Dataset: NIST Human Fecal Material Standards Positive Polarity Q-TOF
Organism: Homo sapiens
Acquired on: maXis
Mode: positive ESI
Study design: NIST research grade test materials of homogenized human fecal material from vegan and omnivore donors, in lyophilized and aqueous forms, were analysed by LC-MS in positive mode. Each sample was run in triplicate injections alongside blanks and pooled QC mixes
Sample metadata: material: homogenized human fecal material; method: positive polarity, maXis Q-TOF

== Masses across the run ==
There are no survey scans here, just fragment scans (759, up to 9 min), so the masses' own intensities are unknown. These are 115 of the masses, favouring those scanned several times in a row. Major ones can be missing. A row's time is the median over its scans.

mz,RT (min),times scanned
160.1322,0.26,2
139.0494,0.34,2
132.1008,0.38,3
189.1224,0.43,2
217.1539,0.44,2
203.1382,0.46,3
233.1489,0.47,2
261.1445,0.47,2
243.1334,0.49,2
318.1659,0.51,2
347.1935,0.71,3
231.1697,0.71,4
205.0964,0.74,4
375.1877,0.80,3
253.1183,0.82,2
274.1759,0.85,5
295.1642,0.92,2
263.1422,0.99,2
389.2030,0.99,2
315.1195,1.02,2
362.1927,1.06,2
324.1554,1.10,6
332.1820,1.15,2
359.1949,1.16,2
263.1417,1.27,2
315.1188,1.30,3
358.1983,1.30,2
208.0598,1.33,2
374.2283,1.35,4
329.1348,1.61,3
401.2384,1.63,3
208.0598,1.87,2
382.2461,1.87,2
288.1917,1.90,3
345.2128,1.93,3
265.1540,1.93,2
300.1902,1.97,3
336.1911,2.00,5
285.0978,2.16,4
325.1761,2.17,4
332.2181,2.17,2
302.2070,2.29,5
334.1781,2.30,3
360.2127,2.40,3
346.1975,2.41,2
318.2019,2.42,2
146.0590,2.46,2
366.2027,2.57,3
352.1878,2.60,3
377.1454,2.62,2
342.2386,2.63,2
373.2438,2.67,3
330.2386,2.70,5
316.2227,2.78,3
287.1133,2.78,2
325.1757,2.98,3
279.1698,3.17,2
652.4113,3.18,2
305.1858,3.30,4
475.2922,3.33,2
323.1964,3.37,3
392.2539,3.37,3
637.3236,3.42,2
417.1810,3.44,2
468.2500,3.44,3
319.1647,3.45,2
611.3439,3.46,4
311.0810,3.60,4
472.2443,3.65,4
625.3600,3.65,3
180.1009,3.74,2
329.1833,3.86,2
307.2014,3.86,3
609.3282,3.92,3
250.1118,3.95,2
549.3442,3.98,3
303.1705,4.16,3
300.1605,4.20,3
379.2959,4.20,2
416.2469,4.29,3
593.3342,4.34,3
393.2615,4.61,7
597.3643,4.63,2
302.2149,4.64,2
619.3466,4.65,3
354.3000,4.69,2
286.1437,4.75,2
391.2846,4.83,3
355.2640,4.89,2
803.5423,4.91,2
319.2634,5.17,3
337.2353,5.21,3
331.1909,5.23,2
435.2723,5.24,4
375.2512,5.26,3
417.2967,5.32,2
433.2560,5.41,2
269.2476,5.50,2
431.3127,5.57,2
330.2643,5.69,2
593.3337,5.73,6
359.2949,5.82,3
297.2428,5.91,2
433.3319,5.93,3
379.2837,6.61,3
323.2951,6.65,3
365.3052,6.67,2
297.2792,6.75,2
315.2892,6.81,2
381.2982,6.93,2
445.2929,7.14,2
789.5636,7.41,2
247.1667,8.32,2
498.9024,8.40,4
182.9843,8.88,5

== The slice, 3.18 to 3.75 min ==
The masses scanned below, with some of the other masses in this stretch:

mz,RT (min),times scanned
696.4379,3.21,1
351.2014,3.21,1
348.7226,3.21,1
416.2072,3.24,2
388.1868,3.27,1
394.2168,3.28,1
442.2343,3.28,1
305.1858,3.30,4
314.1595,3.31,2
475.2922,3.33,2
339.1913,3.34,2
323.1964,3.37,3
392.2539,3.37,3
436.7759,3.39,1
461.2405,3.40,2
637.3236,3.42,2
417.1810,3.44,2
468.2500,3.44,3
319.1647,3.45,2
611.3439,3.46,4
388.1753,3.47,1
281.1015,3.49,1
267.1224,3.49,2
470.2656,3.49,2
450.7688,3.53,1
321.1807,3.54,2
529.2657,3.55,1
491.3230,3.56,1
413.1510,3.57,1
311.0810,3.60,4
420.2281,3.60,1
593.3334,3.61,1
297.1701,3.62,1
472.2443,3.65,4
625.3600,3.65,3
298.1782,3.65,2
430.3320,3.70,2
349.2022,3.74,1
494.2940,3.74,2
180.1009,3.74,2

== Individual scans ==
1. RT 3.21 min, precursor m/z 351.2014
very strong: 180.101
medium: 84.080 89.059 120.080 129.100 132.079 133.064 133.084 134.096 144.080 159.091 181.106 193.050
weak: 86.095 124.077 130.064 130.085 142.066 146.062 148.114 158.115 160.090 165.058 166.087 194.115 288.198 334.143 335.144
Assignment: Fragments with one fitting formula: 144.080 C10H10N+, 134.096 C9H12N+, 132.079 C9H10N+, 130.064 C9H8N+, 89.059 C4H9O2+, 86.095 C5H12N+, 84.080 C5H10N+. Ranked ion formulas (unconfirmed): C17H27N4O4+, score 0.11.

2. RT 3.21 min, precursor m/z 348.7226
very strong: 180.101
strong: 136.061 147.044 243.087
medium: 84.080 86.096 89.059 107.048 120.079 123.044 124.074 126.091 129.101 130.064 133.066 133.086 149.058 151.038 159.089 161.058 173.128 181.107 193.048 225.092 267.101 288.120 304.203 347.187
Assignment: Fragments with one fitting formula: 133.086 C6H13O3+, 130.064 C9H8N+, 126.091 C7H12NO+, 123.044 C7H7O2+, 89.059 C4H9O2+, 86.096 C5H12N+, 84.080 C5H10N+.

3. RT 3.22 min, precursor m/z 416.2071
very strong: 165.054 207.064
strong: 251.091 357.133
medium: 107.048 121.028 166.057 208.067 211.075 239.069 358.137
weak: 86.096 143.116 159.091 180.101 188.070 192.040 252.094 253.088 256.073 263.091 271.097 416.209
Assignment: Best ion formula, uncertain: C23H30NO6+.
Assigned peaks:
416.209: C23H30NO6+ (precursor)
357.133: C20H21O6+ (C3H9N lost)
251.091: C13H15O5+ (C10H15NO lost)
239.069: C15H11O3+ (C8H19NO3 lost)
211.075: C14H11O2+
207.064: C11H11O4+
180.101: C10H14NO2+
165.054: C9H9O3+
121.028: C7H5O2+
107.048: C7H7O+
86.096: C5H12N+

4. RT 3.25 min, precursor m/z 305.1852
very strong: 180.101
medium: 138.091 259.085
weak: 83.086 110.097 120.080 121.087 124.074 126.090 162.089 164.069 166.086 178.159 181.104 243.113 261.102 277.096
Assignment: Composition C17H25N2O3+; not identified further. This scan alone may not settle the call.
Assigned peaks:
180.101: C10H14NO2+ (C7H11NO lost)
178.159: C12H20N+ (C5H5NO3 lost)
166.086: C9H12NO2+ (C8H13NO lost)
164.069: C9H10NO2+ (C8H15NO lost)
138.091: C8H12NO+ (C9H13NO2 lost)
126.090: C7H12NO+ (C10H13NO2 lost)
124.074: C7H10NO+ (C10H15NO2 lost)

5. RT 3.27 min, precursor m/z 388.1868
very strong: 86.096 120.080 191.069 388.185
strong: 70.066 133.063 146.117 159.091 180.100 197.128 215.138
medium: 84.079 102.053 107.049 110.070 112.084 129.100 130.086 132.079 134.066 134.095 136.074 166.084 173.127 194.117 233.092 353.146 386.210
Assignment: Mass differences fit H2O + NH3 to 353.146. Fragments with one fitting formula: 132.079 C9H10N+, 130.086 C6H12NO2+, 102.053 C4H8NO2+, 86.096 C5H12N+, 84.079 C5H10N+, 70.066 C4H8N+. Ranked ion formulas (unconfirmed): C20H26N3O5+, score 0.39.

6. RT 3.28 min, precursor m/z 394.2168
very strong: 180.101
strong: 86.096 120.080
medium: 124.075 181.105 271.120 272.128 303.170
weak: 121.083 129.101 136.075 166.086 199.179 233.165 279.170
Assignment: Fragments with one fitting formula: 86.096 C5H12N+.

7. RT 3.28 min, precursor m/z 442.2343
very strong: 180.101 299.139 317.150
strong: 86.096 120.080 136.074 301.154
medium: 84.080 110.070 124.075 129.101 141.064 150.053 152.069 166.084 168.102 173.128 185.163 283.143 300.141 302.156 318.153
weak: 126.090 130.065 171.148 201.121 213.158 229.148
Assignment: Fragments with one fitting formula: 141.064 C6H9N2O2+, 130.065 C9H8N+, 86.096 C5H12N+, 84.080 C5H10N+. Ranked ion formulas (unconfirmed): C24H32N3O5+, score 0.40.

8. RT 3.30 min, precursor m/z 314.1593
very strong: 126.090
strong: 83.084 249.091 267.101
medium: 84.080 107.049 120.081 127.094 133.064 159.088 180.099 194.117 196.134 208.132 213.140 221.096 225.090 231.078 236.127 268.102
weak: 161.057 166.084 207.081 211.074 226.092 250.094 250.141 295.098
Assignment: Fragments with one fitting formula: 84.080 C5H10N+, 83.084 C6H11+.

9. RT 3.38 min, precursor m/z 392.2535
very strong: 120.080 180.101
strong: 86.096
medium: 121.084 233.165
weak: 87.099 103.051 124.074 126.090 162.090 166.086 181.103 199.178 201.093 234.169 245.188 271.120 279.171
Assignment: Fragments with one fitting formula: 86.096 C5H12N+. Ranked ion formulas (unconfirmed): C21H34N3O4+, score 0.39.

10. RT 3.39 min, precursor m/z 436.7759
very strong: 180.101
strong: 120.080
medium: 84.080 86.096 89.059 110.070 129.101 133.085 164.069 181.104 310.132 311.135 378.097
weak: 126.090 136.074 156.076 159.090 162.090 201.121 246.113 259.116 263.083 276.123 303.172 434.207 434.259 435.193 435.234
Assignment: Fragments with one fitting formula: 89.059 C4H9O2+, 86.096 C5H12N+, 84.080 C5H10N+.

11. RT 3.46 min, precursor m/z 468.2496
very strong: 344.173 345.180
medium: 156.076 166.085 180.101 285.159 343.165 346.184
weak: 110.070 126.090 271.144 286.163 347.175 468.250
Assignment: Best ion formula, uncertain: C26H34N3O5+.
Assigned peaks:
468.250: C26H34N3O5+ (precursor)
347.175: C22H23N2O2+ (C4H11NO3 lost)
345.180: C19H25N2O4+ (C7H9NO lost)
285.159: C17H21N2O2+ (C9H13NO3 lost)
180.101: C10H14NO2+
166.085: C9H12NO2+
156.076: C6H10N3O2+
110.070: C5H8N3+

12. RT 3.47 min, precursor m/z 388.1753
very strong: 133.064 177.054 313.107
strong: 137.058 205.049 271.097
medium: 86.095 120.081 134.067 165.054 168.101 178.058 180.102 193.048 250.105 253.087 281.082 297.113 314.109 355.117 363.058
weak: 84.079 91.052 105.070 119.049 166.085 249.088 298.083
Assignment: Composition C21H26NO6+; not identified further. This scan alone may not settle the call.
Assigned peaks:
297.113: C21H15NO+•
271.097: C19H13NO+•
253.087: C19H11N+•
250.105: C13H16NO4+ (C8H10O2 lost)
205.049: C11H9O4+ (C10H17NO2 lost)
193.048: C10H9O4+ (C11H17NO2 lost)
180.102: C10H14NO2+
177.054: C10H9O3+
168.101: C9H14NO2+
166.085: C9H12NO2+
165.054: C9H9O3+
137.058: C8H9O2+
133.064: C9H9O+
119.049: C8H7O+
105.070: C8H9+
86.095: C5H12N+
84.079: C5H10N+

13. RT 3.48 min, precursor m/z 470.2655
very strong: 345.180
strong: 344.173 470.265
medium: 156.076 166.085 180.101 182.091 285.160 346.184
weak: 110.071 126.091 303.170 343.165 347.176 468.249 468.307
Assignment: Ranked ion formulas (unconfirmed): C26H36N3O5+, score 0.13.

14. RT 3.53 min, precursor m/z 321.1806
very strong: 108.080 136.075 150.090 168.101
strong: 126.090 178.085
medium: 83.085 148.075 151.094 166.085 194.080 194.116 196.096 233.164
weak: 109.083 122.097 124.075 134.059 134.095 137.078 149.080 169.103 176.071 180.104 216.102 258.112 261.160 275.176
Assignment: C17H25N2O4+; most likely C17H24N2O4 as [M+H]+. No structure assigned. This scan alone may not settle the call.
Assigned peaks:
233.164: C14H21N2O+ (C3H4O3 lost)
196.096: C10H14NO3+ (C7H11NO lost)
194.116: C11H16NO2+ (C6H9NO2 lost)
194.080: C10H12NO3+ (C7H13NO lost)
178.085: C10H12NO2+ (C7H13NO2 lost)
176.071: C10H10NO2+ (C7H15NO2 lost)
168.101: C9H14NO2+ (C8H11NO2 lost)
166.085: C9H12NO2+ (C8H13NO2 lost)
150.090: C9H12NO+ (C8H13NO3 lost)
148.075: C9H10NO+ (C8H15NO3 lost)
136.075: C8H10NO+ (C9H15NO3 lost)
134.095: C9H12N+ (C8H13NO4 lost)
134.059: C8H8NO+ (C9H17NO3 lost)
126.090: C7H12NO+ (C10H13NO3 lost)
124.075: C7H10NO+ (C10H15NO3 lost)
108.080: C7H10N+
83.085: C6H11+

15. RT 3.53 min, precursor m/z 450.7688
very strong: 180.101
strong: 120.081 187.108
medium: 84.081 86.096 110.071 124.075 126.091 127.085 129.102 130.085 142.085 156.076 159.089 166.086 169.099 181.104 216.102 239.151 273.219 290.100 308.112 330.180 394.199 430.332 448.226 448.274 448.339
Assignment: Fragments with one fitting formula: 166.086 C9H12NO2+, 86.096 C5H12N+, 84.081 C5H10N+.

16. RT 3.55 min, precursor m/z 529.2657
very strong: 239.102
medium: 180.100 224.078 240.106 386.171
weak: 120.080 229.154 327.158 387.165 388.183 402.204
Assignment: Best ion formula, uncertain: C27H37N4O7+. This spectrum alone may not be enough to confirm it.
Assigned peaks:
387.165: C19H23N4O5+ (C8H14O2 lost)
239.102: C11H15N2O4+
229.154: C11H21N2O3+
224.078: C10H12N2O4+•
180.100: C10H14NO2+

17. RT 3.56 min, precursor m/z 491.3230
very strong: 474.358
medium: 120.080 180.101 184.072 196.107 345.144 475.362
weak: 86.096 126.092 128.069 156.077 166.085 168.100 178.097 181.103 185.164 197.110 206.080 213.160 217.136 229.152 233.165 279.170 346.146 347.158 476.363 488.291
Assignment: C26H43N4O5+; most likely C26H42N4O5 as [M+H]+. No structure assigned. Some main peaks are unassigned, so the spectrum may be mixed.

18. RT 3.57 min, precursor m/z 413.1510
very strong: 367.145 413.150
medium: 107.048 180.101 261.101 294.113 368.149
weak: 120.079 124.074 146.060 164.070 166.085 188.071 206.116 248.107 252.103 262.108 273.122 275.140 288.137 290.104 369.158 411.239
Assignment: Mass differences fit CH2O2 to 367.145. Ranked ion formulas (unconfirmed): C22H22FN2O5+, score 0.15.

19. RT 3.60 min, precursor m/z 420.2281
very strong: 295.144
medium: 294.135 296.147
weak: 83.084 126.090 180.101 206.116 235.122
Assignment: Best ion formula, uncertain: C25H30N3O3+.
Assigned peaks:
295.144: C18H19N2O2+ (C7H11NO lost)
294.135: C18H18N2O2+•
235.122: C16H15N2+ (C9H15NO3 lost)
180.101: C10H14NO2+
126.090: C7H12NO+

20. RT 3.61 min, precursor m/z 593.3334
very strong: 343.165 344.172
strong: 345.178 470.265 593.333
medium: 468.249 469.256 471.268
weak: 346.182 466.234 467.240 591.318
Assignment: C33H45N4O6+; most likely C33H44N4O6 as [M+H]+. No structure assigned. Class: Tetrapyrroles and derivatives.
Possible structures for C33H44N4O6 [M+H]+ (probability):
CCC1=C(C)C(=O)NC1CC1=NC(=Cc2[nH]c(CC3NC(=O)C(CC)C3C)c(C)c2CCC(=O)O)C(CCC(=O)O)=C1C (in silico) (12%)
CCC=C(C)C(Cc1[nH]c(C=C2N=C(CC3NC(=O)C(C)=C3CC)C(C)=C2CCC(=O)O)c(CCC(=O)O)c1C)NC=O (4%)
not listed (84%)
Assigned peaks:
593.333: C33H45N4O6+ (precursor)
469.256: C28H37O6+ (C5H8N4 lost)
344.172: C22H22N3O+

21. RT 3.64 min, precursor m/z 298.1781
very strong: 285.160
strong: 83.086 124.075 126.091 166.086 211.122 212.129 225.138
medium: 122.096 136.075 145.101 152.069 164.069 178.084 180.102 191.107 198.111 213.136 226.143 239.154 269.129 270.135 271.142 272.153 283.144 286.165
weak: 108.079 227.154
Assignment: Fragments with one fitting formula: 145.101 C11H13+, 122.096 C8H12N+, 83.086 C6H11+.

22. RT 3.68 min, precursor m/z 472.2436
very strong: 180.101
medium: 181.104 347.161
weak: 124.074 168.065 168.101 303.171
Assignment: Fragments with one fitting formula: 168.065 C8H10NO3+. Ranked ion formulas (unconfirmed): C25H34N3O6+, score 0.13.

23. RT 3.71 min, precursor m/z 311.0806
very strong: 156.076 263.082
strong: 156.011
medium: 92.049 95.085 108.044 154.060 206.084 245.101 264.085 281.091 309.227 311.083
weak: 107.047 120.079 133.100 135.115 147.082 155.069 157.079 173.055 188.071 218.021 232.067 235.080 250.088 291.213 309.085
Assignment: [M+H]+ of C12H14N4O4S, probably Sulfadimethoxine, COc1cc(NS(=O)(=O)c2ccc(N)cc2)nc(OC)n1. Class: Benzene and substituted derivatives.
Possible structures for C12H14N4O4S [M+H]+ (probability):
Sulfadimethoxine, COc1cc(NS(=O)(=O)c2ccc(N)cc2)nc(OC)n1 (71%)
sulphamoprine, COc1cc(OC)nc(NS(=O)(=O)c2ccc(N)cc2)n1 (11%)
Sulfadoxine, COc1ncnc(NS(=O)(=O)c2ccc(N)cc2)c1OC (9%)
not listed (9%)
Assigned peaks:
245.101: C12H13N4O2+ (H2O2S lost)
235.080: C10H11N4O3+ (C2H4OS lost)
218.021: C6H8N3O4S+ from *S(=O)(=O)Nc1cc(OC)nc(OC)n1
206.084: C11H14N2S+•
173.055: C6H9N2O4+ (C6H6N2S lost)
156.076: C6H10N3O2+ from *Nc1cc(OC)nc(OC)n1
156.011: C6H6NO2S+ from *S(=O)(=O)c1ccc(N)cc1
155.069: C8H11O3+ (C4H4N4OS lost)
154.060: C6H8N3O2+ from *Nc1cc(OC)nc(OC)n1
135.115: C10H15+ (C2N4O4S lost)
133.100: C10H13+ (C2H2N4O4S lost)
108.044: C6H6NO+
95.085: C7H11+
92.049: C6H6N+ from *c1ccc(N)cc1

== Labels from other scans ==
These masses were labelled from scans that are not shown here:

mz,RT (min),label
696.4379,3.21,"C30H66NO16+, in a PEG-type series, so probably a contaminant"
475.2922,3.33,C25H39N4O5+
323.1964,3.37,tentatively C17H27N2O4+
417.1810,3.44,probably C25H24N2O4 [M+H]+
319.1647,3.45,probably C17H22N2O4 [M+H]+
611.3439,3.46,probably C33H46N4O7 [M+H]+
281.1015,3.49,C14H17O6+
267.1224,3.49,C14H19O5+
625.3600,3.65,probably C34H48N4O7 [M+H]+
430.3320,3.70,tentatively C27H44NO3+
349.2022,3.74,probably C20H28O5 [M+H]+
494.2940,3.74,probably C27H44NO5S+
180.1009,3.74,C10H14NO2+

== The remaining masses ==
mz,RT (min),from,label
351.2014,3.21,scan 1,unknown
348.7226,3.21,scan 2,unknown
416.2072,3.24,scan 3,tentatively C23H30NO6+
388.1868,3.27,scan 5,unknown
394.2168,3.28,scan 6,unknown
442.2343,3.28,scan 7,unknown
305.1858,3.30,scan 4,probably C17H25N2O3+
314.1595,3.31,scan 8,unknown
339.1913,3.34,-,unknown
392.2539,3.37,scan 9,unknown
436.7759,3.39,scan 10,unknown
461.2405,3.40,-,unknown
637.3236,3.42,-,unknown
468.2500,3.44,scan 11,tentatively C26H34N3O5+
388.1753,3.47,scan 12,probably C21H26NO6+
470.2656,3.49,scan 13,unknown
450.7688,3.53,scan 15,unknown
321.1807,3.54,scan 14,probably C17H24N2O4 [M+H]+
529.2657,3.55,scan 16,tentatively C27H37N4O7+
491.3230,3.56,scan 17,probably C26H42N4O5 [M+H]+ (the spectrum may be mixed)
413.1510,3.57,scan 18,unknown
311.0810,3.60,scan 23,"likely Sulfadimethoxine, C12H14N4O4S [M+H]+, often an added standard"
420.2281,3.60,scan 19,tentatively C25H30N3O3+
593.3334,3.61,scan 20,probably C33H44N4O6 [M+H]+
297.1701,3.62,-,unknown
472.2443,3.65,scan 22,unknown
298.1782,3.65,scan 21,unknown